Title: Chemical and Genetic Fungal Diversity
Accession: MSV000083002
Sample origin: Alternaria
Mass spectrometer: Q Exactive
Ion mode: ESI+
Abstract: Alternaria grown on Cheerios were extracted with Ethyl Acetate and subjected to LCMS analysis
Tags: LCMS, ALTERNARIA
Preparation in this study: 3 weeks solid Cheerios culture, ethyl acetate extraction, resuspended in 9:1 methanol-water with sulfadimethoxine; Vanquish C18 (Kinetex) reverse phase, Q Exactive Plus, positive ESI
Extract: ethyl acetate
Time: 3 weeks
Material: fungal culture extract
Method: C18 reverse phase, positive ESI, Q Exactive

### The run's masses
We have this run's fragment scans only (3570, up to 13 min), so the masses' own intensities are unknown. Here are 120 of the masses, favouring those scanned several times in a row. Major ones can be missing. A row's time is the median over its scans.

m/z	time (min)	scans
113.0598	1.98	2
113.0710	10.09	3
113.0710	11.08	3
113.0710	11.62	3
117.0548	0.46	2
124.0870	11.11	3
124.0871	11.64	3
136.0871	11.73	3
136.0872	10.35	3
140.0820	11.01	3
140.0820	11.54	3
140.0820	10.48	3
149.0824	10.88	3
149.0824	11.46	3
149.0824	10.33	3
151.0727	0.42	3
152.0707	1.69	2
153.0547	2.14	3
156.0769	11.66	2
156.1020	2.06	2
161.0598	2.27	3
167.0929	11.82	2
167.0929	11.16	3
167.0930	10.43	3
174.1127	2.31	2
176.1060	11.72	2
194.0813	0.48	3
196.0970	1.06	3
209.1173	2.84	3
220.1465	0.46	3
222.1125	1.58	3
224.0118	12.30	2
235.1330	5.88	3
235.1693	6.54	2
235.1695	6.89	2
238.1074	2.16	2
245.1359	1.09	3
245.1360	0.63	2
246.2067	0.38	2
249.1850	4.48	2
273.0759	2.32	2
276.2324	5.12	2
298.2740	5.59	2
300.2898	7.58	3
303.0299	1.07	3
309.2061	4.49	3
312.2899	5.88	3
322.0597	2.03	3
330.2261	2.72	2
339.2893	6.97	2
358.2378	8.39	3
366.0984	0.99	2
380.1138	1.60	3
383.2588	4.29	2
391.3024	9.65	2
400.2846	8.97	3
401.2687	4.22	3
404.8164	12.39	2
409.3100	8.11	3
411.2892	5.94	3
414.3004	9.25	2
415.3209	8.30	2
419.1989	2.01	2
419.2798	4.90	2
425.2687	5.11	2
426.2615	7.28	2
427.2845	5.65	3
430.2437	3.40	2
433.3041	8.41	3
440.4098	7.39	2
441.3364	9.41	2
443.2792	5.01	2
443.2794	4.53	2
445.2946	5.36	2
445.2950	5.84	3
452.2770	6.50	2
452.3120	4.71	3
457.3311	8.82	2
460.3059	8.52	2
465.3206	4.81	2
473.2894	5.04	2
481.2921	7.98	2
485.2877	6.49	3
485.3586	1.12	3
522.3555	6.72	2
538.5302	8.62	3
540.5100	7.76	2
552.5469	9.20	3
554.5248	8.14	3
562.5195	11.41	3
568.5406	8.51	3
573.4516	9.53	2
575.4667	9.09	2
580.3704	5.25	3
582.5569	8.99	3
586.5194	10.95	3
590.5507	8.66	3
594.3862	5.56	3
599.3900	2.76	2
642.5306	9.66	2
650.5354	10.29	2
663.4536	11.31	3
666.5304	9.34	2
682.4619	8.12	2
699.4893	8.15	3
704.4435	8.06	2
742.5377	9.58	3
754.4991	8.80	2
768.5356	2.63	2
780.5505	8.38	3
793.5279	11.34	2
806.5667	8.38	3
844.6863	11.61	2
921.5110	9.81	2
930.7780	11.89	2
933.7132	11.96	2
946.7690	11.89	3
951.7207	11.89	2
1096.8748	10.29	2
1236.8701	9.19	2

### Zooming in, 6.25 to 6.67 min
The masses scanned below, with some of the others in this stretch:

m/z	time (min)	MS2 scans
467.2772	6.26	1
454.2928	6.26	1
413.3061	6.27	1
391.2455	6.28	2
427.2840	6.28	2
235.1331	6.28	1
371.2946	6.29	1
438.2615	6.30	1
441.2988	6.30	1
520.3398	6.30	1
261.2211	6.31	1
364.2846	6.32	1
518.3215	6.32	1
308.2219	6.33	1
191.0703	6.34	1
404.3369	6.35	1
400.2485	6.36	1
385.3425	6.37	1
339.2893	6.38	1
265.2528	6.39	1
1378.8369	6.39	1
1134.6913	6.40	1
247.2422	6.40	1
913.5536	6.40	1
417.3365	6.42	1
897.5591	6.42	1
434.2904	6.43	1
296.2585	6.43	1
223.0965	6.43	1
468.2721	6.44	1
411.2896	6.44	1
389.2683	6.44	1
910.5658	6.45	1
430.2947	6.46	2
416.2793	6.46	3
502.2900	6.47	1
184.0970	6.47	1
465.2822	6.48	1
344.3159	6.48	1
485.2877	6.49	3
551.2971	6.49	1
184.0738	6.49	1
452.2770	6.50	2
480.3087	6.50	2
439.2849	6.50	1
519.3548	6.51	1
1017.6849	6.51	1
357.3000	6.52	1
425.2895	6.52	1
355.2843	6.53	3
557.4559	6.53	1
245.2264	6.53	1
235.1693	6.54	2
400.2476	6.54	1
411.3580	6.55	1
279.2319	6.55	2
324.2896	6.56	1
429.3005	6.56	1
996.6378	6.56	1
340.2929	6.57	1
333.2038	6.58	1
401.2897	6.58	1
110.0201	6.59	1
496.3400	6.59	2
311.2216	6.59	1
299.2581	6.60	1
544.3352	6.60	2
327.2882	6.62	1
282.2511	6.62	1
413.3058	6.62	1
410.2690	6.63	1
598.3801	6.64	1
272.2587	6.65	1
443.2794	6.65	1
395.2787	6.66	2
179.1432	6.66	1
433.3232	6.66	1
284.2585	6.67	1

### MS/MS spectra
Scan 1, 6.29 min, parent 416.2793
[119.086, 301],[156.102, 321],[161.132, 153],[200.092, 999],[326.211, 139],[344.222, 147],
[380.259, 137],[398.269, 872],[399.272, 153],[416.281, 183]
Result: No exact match. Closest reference: a known compound, CCC(C)c1c(O)c(C(=O)C2C3C(C)CC(C)CC3C=CC2C2(C)OC2C)c(O)n1C ([M+H]+ 430.2952), shifted by -14.0157 (-CH2). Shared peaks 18, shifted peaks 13. Ion C25H38NO4+, neutral C25H37NO4. Reads as one CH2 fewer (demethylated form or lower homolog). The link is tentative.
Peaks: 119.086: C9H11+; 156.102: C8H14NO2+; 161.132: C12H17+; 200.092: C9H14NO4+; 326.211: C21H28NO2+ (loss of C4H10O2); 344.222: C21H30NO3+ (loss of C4H8O); 380.259: C25H34NO2+ (loss of 2 H2O); 398.269: C25H36NO3+ (loss of H2O); 416.281: precursor

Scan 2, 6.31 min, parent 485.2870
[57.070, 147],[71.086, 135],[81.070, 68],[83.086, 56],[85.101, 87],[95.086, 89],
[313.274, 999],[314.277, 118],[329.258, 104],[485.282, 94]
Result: A weak lead: LPG 16:0, C22H45O9P, [M+H]+. (p = 0.65).
Peaks: 57.070: C4H9+; 71.086: C5H11+; 81.070: C6H9+; 83.086: C6H11+; 85.101: C6H13+; 95.086: C7H11+; 313.274: C19H37O3+; 485.282: precursor

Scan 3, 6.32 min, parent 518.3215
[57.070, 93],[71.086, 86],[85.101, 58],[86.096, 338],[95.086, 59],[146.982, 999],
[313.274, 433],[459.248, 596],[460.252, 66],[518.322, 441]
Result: Likely the lipid LPC 16:0 (C24H50NO7P, [M+Na]+). (p = 0.73).
Peaks: 57.070: C4H9+; 71.086: C5H11+; 85.101: C6H13+; 86.096: C5H12N+; 95.086: C7H11+; 146.982: C2H5NaO4P+; 313.274: C19H37O3+; 459.248: C21H41NaO7P+ (loss of C3H9N); 518.322: precursor

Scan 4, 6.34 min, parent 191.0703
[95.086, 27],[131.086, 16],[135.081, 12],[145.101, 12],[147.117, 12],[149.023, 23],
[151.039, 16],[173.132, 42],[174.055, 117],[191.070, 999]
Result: Best ion formula, uncertain: C11H11O3+. This scan alone may not settle the call.

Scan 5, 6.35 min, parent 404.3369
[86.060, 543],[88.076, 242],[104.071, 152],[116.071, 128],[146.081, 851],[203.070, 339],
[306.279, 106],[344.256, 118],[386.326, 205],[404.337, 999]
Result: Likely formula C22H45NO5 ([M+H]+, ion C22H46NO5+). (p = 0.86).
Peaks: 86.060: C4H8NO+; 88.076: C4H10NO+; 104.071: C4H10NO2+; 116.071: C5H10NO2+; 146.081: C6H12NO3+; 306.279: C20H36NO+; 386.326: C22H44NO4+ (loss of H2O); 404.337: precursor

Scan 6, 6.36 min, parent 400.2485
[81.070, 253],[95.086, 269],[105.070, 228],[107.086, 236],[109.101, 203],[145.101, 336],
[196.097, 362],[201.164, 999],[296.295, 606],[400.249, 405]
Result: Likely formula C24H33NO4 ([M+H]+, ion C24H34NO4+). (p = 0.91).
Peaks: 81.070: C6H9+; 95.086: C7H11+; 105.070: C8H9+; 107.086: C8H11+; 109.101: C8H13+; 145.101: C11H13+; 196.097: C10H14NO3+; 201.164: C15H21+; 400.249: precursor
Ranked candidates for C24H33NO4 [M+H]+: CC=CC=CC1C=CC2CC(C)CCC2C1(C)C(=O)C1C(=O)NC(C(C)O)C1=O 0.26; CC=CC=CC1C=CC2CC(C)CCC2C1(C)C(O)=C1C(=O)C(CO)N(C)C1=O 0.16; none of these 0.58

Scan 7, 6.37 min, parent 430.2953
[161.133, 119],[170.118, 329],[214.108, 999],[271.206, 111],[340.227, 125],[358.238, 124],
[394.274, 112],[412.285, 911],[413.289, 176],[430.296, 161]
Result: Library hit: CCC(C)c1c(O)c(C(=O)C2C3C(C)CC(C)CC3C=CC2C2(C)OC2C)c(O)n1C; C26H39NO4; [M+H]+.
Peaks: 161.133: C12H17+; 170.118: C9H16NO2+; 214.108: C10H16NO4+; 340.227: C22H30NO2+ (loss of C4H10O2); 358.238: C22H32NO3+ (loss of C4H8O); 394.274: C26H36NO2+ (loss of 2 H2O); 412.285: C26H38NO3+ (loss of H2O); 430.296: precursor

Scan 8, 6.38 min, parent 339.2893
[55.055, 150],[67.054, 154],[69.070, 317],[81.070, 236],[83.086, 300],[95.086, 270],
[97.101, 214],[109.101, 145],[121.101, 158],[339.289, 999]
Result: Composition C21H39O3+; not identified further. (p = 1.00). Class: Glycerolipids.
Peaks: 55.055: C4H7+; 67.054: C5H7+; 69.070: C5H9+; 81.070: C6H9+; 83.086: C6H11+; 95.086: C7H11+; 97.101: C7H13+; 109.101: C8H13+; 339.289: precursor

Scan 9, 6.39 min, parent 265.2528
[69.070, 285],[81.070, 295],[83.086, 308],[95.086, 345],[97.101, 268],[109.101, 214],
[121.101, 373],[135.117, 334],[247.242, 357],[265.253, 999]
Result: Composition C18H33O+; not identified further. (p = 1.00). Class: Fatty Acyls.
Peaks: 69.070: C5H9+; 81.070: C6H9+; 83.086: C6H11+; 95.086: C7H11+; 97.101: C7H13+; 109.101: C8H13+; 135.117: C10H15+; 247.242: C18H31+ (loss of H2O); 265.253: precursor

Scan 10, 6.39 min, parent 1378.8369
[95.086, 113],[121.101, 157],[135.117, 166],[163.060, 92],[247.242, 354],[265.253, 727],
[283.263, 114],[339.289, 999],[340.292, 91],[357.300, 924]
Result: By mass alone: 163.060 C6H11O5+, 135.117 C10H15+, 95.086 C7H11+.

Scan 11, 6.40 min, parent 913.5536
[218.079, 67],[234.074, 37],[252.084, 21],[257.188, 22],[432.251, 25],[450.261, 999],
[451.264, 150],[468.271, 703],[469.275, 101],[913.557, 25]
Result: Best ion formula, uncertain: C52H78N2NaO10+. (p = 0.83).
Peaks: 218.079: C10H13NNaO3+; 450.261: C26H37NNaO4+; 468.271: C26H39NNaO5+; 913.557: precursor

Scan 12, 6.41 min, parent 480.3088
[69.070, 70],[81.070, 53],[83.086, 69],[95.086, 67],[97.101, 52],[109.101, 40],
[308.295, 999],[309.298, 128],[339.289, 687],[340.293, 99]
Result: Level 3: LPE 18:1 | C23H46NO7P | [M+H]+. Double-bond position and branching are not determined.
Peaks: 69.070: C5H9+; 81.070: C6H9+; 83.086: C6H11+; 95.086: C7H11+; 97.101: C7H13+; 308.295: C20H38NO+; 339.289: C21H39O3+

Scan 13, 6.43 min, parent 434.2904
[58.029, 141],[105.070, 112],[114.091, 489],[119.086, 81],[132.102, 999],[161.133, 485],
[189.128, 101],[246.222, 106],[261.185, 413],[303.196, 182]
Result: Likely formula C25H39NO5 ([M+H]+, ion C25H40NO5+). This scan alone may not settle the call. (p = 0.85).
Peaks: 58.029: C2H4NO+; 105.070: C8H9+; 114.091: C6H12NO+; 119.086: C9H11+; 132.102: C6H14NO2+; 161.133: C12H17+; 189.128: C13H17O+; 246.222: C17H28N+; 261.185: C17H25O2+; 303.196: C19H27O3+

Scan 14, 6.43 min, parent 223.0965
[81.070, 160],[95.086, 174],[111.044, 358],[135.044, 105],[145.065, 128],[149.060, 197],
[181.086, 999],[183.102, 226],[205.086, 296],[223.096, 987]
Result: Composition C12H15O4+; not identified further. (p = 1.00).
Peaks: 81.070: C6H9+; 95.086: C7H11+; 111.044: C6H7O2+; 135.044: C8H7O2+ (loss of C4H8O2); 145.065: C10H9O+ (loss of C2H6O3); 149.060: C9H9O2+ (loss of C3H6O2); 181.086: C10H13O3+ (loss of C2H2O); 205.086: C12H13O3+ (loss of H2O); 223.096: precursor

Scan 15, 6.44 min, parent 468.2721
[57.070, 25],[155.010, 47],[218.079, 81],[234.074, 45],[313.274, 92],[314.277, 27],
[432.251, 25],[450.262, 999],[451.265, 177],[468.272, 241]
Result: Likely formula C26H39NO5 ([M+Na]+, ion C26H39NNaO5+). (p = 0.87).
Peaks: 218.079: C10H13NNaO3+; 234.074: C10H13NNaO4+; 450.262: C26H37NNaO4+ (loss of H2O); 468.272: precursor

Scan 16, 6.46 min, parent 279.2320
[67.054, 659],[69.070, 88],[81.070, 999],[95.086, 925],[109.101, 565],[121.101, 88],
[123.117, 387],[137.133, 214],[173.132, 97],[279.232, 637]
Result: Composition C18H31O2+; not identified further. (p = 1.00). Class: Fatty Acyls.
Peaks: 67.054: C5H7+; 69.070: C5H9+; 81.070: C6H9+; 95.086: C7H11+; 109.101: C8H13+; 123.117: C9H15+; 137.133: C10H17+; 279.232: precursor

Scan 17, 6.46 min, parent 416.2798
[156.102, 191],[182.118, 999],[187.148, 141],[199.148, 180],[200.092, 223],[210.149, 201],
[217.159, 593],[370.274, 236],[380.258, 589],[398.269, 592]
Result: Composition C25H38NO4+; not identified further. (p = 1.00).
Peaks: 156.102: C8H14NO2+; 182.118: C10H16NO2+; 187.148: C14H19+; 199.148: C15H19+; 200.092: C9H14NO4+; 210.149: C12H20NO2+; 217.159: C15H21O+; 370.274: C24H36NO2+ (loss of CH2O2); 380.258: C25H34NO2+ (loss of 2 H2O); 398.269: C25H36NO3+ (loss of H2O)

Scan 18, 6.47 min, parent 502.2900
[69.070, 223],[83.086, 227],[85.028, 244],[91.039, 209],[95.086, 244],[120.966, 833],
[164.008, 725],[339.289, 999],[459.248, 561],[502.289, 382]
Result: Comes out with scan 12, and the two masses fit one molecule, C23H46NO7P, as [M+H]+ there and [M+Na]+ here. The ion is then C23H46NNaO7P+.
Peaks: 69.070: C5H9+; 83.086: C6H11+; 85.028: C4H5O2+; 91.039: C3H7O3+; 95.086: C7H11+; 164.008: C2H8NNaO4P+; 339.289: C21H39O3+; 459.248: C21H41NaO7P+ (loss of C2H5N); 502.289: precursor

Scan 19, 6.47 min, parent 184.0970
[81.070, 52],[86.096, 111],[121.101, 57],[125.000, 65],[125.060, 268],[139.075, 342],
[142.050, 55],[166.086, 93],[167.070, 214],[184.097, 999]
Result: Composition C9H14NO3+; not identified further. (p = 0.98).
Peaks: 81.070: C6H9+; 86.096: C5H12N+ (loss of C4H2O3); 125.060: C7H9O2+ (loss of C2H5NO); 139.075: C8H11O2+ (loss of CH3NO); 142.050: C6H8NO3+ (loss of C3H6); 166.086: C9H12NO2+ (loss of H2O); 167.070: C9H11O3+ (loss of NH3); 184.097: precursor

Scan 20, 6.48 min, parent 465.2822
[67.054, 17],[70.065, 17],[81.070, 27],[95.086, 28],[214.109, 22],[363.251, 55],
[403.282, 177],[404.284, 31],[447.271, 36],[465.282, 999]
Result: Likely formula C24H42O7 ([M+Na]+, ion C24H42NaO7+). (p = 0.90).
Peaks: 67.054: C5H7+; 81.070: C6H9+; 95.086: C7H11+; 363.251: C20H36NaO4+; 403.282: C23H40NaO4+ (loss of CH2O3); 447.271: C24H40NaO6+ (loss of H2O); 465.282: precursor

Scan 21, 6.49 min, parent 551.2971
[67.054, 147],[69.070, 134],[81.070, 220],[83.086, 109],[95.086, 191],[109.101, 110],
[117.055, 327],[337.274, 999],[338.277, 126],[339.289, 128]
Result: Best ion formula, uncertain: C26H48O10P+.
Peaks: 67.054: C5H7+; 69.070: C5H9+; 81.070: C6H9+; 83.086: C6H11+; 95.086: C7H11+; 109.101: C8H13+; 117.055: C5H9O3+; 337.274: C21H37O3+; 339.289: C21H39O3+

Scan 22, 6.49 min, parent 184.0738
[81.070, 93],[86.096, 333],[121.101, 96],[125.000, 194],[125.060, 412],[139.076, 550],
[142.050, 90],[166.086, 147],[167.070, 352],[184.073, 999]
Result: Composition C5H15NO4P+; not identified further. This scan alone may not settle the call. (p = 0.90).
Peaks: 86.096: C5H12N+ (loss of H3PO4); 125.000: C2H6O4P+ (loss of C3H9N); 184.073: precursor

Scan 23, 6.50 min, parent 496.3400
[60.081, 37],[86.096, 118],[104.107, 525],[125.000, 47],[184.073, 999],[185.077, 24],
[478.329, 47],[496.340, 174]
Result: lysophosphatidylcholine; LPC 16:0; C24H50NO7P; [M+H]+. The spectrum gives chain length, not branching or attachment site.
Peaks: 86.096: C5H12N+; 104.107: C5H14NO+; 125.000: C2H6O4P+; 184.073: C5H15NO4P+; 478.329: C24H49NO6P+ (loss of H2O); 496.340: precursor

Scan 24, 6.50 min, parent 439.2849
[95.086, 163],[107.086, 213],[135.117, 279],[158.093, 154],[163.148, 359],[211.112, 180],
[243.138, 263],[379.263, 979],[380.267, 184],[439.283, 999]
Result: Best ion formula, uncertain: C28H39O4+. This scan alone may not settle the call. (p = 0.87).
Peaks: 95.086: C7H11+; 107.086: C8H11+; 135.117: C10H15+; 163.148: C12H19+; 211.112: C15H15O+; 243.138: C16H19O2+; 379.263: C26H35O2+ (loss of C2H4O2); 439.283: precursor
Ranked candidates for C28H38O4 [M+H]+: CC(C=CC(C)C1CCC2C3=CC(=O)C4=CC(=O)CCC4(C)C3CCC21C)C(C)C(=O)O (in silico) 0.15; CC(C=CC(C)C1CCC2C3=C(CCC21C)C1(C)CCC(=O)CC1=CC3=O)C(C)C(=O)O (in silico) 0.03; none of these 0.82

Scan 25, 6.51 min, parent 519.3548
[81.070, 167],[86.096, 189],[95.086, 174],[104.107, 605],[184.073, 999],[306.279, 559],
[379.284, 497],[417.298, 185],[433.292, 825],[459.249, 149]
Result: Candidate ion formulas, none certain: C28H47N4O5+, score 0.41. By mass alone: 104.107 C5H14NO+, 95.086 C7H11+, 86.096 C5H12N+, 81.070 C6H9+. Often a marker: 104.107 (choline); isomers are possible.

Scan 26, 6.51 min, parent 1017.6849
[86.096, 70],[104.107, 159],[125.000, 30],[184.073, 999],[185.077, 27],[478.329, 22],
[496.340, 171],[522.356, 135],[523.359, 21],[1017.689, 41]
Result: By mass alone: 104.107 C5H14NO+, 86.096 C5H12N+. Often a marker: 104.107 (choline); isomers are possible.

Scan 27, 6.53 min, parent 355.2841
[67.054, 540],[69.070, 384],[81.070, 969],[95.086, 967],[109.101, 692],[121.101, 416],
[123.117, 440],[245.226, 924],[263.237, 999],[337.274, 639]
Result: Likely formula C21H38O4 ([M+H]+, ion C21H39O4+). (p = 0.97).
Peaks: 67.054: C5H7+; 69.070: C5H9+; 81.070: C6H9+; 95.086: C7H11+; 109.101: C8H13+; 123.117: C9H15+; 245.226: C18H29+; 263.237: C18H31O+ (loss of C3H8O3); 337.274: C21H37O3+ (loss of H2O)

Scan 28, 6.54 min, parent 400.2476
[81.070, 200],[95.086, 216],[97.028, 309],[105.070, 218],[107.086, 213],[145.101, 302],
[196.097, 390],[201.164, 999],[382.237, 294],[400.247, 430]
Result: [M+H]+ of C24H33NO4. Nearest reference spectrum Altersetin, CC=CC=CC1C=CC2CC(C)CCC2C1(C)C(O)=C1C(=O)C(C(C)O)N=C1O; the fit is partial, so an isomer is as likely. Ambiguous: CC=CC=CC1C=CC2CC(C)CCC2C1(C)C(=O)c1c(O)[nH]c(C(C)O)c1O fits too. Class: Organoheterocyclic compounds / Pyrrolines.
Peaks: 81.070: C6H9+; 95.086: C7H11+; 105.070: C8H9+; 107.086: C8H11+; 145.101: C11H13+; 196.097: C10H14NO3+; 201.164: C15H21+; 382.237: C24H32NO3+ (loss of H2O); 400.247: precursor

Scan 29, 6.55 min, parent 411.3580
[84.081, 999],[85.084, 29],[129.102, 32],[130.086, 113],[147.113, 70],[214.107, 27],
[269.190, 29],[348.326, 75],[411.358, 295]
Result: A weak lead: FA 18:1 amide of lysine, C24H46N2O3, [M+H]+. (p = 0.59).
Peaks: 84.081: C5H10N+; 130.086: C6H12NO2+; 147.113: C6H15N2O2+; 348.326: C23H42NO+ (loss of CH5NO2); 411.358: precursor

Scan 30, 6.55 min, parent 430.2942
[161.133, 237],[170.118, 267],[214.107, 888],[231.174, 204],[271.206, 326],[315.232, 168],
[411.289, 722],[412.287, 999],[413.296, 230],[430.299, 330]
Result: Tentatively CCC(C)c1c(O)c(C(=O)C2C3C(C)CC(C)CC3C=CC2C2(C)OC2C)c(O)n1C (C26H39NO4, [M+H]+). (p = 0.54).
Peaks: 161.133: C12H17+; 170.118: C9H16NO2+; 214.107: C10H16NO4+; 231.174: C16H23O+; 271.206: C19H27O+; 315.232: C21H31O2+; 430.299: precursor
Ranked candidates for C26H39NO4 [M+H]+: CCC(C)c1c(O)c(C(=O)C2C3C(C)CC(C)CC3C=CC2C2(C)OC2C)c(O)n1C 0.54; C=C(C(C)O)C1C=CC2CC(C)CC(C)C2C1C(O)=C1C(=O)C(C(C)CC)N(C)C1=O 0.06; CC1=CC2CC(C)CC(C)C2C(C(=O)C2=C(O)C(C(C)C)N(C)C2=O)C1C1(C)OC1C 0.05; CC(C)CC1C(=O)C(=C(O)C2C3C(C)CC(C)CC3C=CC2C2(C)OC2C)C(=O)N1C 0.03; none of these 0.32

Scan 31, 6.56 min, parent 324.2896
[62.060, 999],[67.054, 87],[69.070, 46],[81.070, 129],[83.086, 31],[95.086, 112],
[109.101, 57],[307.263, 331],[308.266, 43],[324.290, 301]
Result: [M+H]+ of NAE 18:2, C20H37NO2. (p = 0.96).
Peaks: 62.060: C2H8NO+; 67.054: C5H7+; 69.070: C5H9+; 81.070: C6H9+; 95.086: C7H11+; 109.101: C8H13+; 307.263: C20H35O2+ (loss of NH3); 324.290: precursor

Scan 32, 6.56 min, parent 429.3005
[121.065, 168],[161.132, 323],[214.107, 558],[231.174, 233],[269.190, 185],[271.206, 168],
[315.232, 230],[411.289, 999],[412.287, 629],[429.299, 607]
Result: Likely formula C27H40O4 ([M+H]+, ion C27H41O4+). (p = 0.77).
Peaks: 121.065: C8H9O+; 161.132: C12H17+; 231.174: C16H23O+; 269.190: C19H25O+; 271.206: C19H27O+; 315.232: C21H31O2+; 411.289: C27H39O3+ (loss of H2O); 429.299: precursor

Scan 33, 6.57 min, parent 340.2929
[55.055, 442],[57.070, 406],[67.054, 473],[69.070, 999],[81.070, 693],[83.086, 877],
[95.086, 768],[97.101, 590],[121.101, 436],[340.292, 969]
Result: By mass alone: 97.101 C7H13+, 95.086 C7H11+, 83.086 C6H11+, 81.070 C6H9+, 69.070 C5H9+, 67.054 C5H7+, 57.070 C4H9+, 55.055 C4H7+.

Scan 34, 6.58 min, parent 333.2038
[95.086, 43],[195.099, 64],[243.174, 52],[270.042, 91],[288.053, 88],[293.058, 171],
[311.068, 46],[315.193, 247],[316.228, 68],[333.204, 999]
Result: Likely formula C18H30O4 ([M+Na]+, ion C18H30NaO4+). (p = 0.83).
Peaks: 95.086: C7H11+; 195.099: C9H16NaO3+; 243.174: C17H23O+; 315.193: C18H28NaO3+ (loss of H2O); 333.204: precursor

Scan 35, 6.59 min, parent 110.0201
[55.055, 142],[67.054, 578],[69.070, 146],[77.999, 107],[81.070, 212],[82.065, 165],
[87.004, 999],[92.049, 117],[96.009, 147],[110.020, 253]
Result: Unknown.

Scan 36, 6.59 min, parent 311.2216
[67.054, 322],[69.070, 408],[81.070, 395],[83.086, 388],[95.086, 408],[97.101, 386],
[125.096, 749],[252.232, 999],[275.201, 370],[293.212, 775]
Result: Elutes with scan 34, and the two masses fit one molecule, C18H30O4, as [M+Na]+ there and [M+H]+ here. The ion is then C18H31O4+.
Peaks: 67.054: C5H7+; 69.070: C5H9+; 81.070: C6H9+; 83.086: C6H11+; 95.086: C7H11+; 97.101: C7H13+; 125.096: C8H13O+; 275.201: C18H27O2+ (loss of 2 H2O); 293.212: C18H29O3+ (loss of H2O)

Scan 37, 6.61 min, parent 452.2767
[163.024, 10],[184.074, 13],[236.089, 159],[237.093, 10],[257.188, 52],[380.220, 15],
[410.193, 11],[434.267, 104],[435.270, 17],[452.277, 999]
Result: [M+Na]+ of C26H39NO4; a weak lead is Antibiotic PF 1052, CCC(C)C1C(=O)C(=C(O)C2C3C(C)CC(C)CC3C=CC2C2(C)OC2C)C(=O)N1C or something close to it. (p = 0.54). Class: Pyrrolidines.
Peaks: 236.089: C10H15NNaO4+; 257.188: C16H26NaO+; 380.220: C22H31NNaO3+ (loss of C4H8O); 434.267: C26H37NNaO3+ (loss of H2O); 452.277: precursor

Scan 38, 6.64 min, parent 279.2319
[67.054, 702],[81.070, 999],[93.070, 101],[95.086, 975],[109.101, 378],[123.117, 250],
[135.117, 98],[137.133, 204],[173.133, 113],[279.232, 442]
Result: Composition C18H31O2+; not identified further. (p = 1.00). Class: Fatty Acyls.
Peaks: 67.054: C5H7+; 81.070: C6H9+; 93.070: C7H9+; 95.086: C7H11+; 109.101: C8H13+; 123.117: C9H15+; 135.117: C10H15+; 137.133: C10H17+; 279.232: precursor

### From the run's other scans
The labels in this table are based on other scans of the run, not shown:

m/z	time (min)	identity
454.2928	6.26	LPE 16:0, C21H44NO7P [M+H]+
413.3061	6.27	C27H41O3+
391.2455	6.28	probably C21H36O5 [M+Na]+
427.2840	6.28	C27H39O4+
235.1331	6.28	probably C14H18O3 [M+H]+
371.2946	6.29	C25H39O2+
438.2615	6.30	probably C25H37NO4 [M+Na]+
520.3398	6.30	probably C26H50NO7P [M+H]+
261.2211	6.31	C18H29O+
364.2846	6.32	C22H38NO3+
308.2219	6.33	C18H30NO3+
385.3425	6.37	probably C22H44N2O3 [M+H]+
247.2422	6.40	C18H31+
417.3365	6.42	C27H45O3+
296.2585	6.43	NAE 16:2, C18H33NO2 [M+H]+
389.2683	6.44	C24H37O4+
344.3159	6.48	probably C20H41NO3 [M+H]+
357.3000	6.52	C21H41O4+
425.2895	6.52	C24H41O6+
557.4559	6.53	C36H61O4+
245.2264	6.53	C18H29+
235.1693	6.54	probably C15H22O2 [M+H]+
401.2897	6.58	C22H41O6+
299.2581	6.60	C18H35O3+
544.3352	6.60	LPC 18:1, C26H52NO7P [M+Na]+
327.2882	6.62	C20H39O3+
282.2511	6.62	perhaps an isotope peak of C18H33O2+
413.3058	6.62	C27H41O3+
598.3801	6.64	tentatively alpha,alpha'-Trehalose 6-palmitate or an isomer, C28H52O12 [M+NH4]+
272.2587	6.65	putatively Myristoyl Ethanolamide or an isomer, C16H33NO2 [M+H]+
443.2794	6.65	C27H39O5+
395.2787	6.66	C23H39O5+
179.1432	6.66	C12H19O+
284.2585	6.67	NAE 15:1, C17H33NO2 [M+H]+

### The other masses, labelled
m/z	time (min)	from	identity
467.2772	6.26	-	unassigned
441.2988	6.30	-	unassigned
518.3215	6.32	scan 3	likely LPC 16:0, C24H50NO7P [M+Na]+
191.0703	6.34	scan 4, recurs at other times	tentatively C11H11O3+ (perhaps background, or a peak's tail)
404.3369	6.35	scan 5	probably C22H45NO5 [M+H]+
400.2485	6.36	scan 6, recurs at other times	probably C24H33NO4 [M+H]+ (perhaps background, or a peak's tail)
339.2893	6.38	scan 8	C21H39O3+
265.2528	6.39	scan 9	C18H33O+
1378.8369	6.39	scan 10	unassigned
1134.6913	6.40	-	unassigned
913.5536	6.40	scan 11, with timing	probably [2M+Na]+ of the molecule that gives 468.2721 (C26H39NO5)
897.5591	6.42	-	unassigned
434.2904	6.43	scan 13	probably C25H39NO5 [M+H]+
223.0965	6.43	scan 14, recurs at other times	C12H15O4+ (perhaps background, or a peak's tail)
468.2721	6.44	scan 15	probably C26H39NO5 [M+Na]+
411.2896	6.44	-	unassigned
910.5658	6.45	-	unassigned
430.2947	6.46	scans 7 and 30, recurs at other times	putatively CCC(C)c1c(O)c(C(=O)C2C3C(C)CC(C)CC3C=CC2C2(C)OC2C)c(O)n1C, C26H39NO4 [M+H]+ (perhaps background, or a peak's tail)
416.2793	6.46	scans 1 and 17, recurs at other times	probably C25H37NO4 [M+H]+ (perhaps background, or a peak's tail)
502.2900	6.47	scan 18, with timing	probably [M+Na]+ of the molecule that gives 480.3087 (LPE 18:1)
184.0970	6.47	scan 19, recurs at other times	C9H14NO3+ (perhaps background, or a peak's tail)
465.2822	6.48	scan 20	probably C24H42O7 [M+Na]+
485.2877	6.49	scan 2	tentatively LPG 16:0, C22H45O9P [M+H]+
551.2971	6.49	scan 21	tentatively C26H48O10P+
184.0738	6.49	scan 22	probably C5H15NO4P+
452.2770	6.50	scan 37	tentatively Antibiotic PF 1052 or an isomer, C26H39NO4 [M+Na]+
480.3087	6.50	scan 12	LPE 18:1, C23H46NO7P [M+H]+
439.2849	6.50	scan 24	tentatively C28H39O4+
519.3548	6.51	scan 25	unassigned
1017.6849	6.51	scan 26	unassigned
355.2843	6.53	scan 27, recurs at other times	probably C21H38O4 [M+H]+ (perhaps background, or a peak's tail)
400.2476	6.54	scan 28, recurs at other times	tentatively Altersetin or an isomer, C24H33NO4 [M+H]+ (perhaps background, or a peak's tail)
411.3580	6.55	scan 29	tentatively FA 18:1 amide of lysine, C24H46N2O3 [M+H]+
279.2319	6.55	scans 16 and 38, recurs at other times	C18H31O2+ (perhaps background, or a peak's tail)
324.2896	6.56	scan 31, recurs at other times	NAE 18:2, C20H37NO2 [M+H]+ (perhaps background, or a peak's tail)
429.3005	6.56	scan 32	probably C27H40O4 [M+H]+
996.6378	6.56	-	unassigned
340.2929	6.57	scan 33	unassigned
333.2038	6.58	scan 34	probably C18H30O4 [M+Na]+
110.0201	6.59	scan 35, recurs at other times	unassigned (perhaps background, or a peak's tail)
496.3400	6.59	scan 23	LPC 16:0, C24H50NO7P [M+H]+
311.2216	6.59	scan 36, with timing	probably [M+H]+ of the molecule that gives 333.2038 (C18H30O4)
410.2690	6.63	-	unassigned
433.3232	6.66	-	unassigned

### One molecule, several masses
- At 6.44 min, 2 masses probably come from one molecule, C26H39NO5: 468.2721 [M+Na]+ and 913.5536 [2M+Na]+.
- At 6.50 min, 2 masses probably come from one molecule, LPE 18:1 (C23H46NO7P): 480.3087 [M+H]+ and 502.2900 [M+Na]+.
- At 6.58 min, 2 masses probably come from one molecule, C18H30O4: 333.2038 [M+Na]+ and 311.2216 [M+H]+.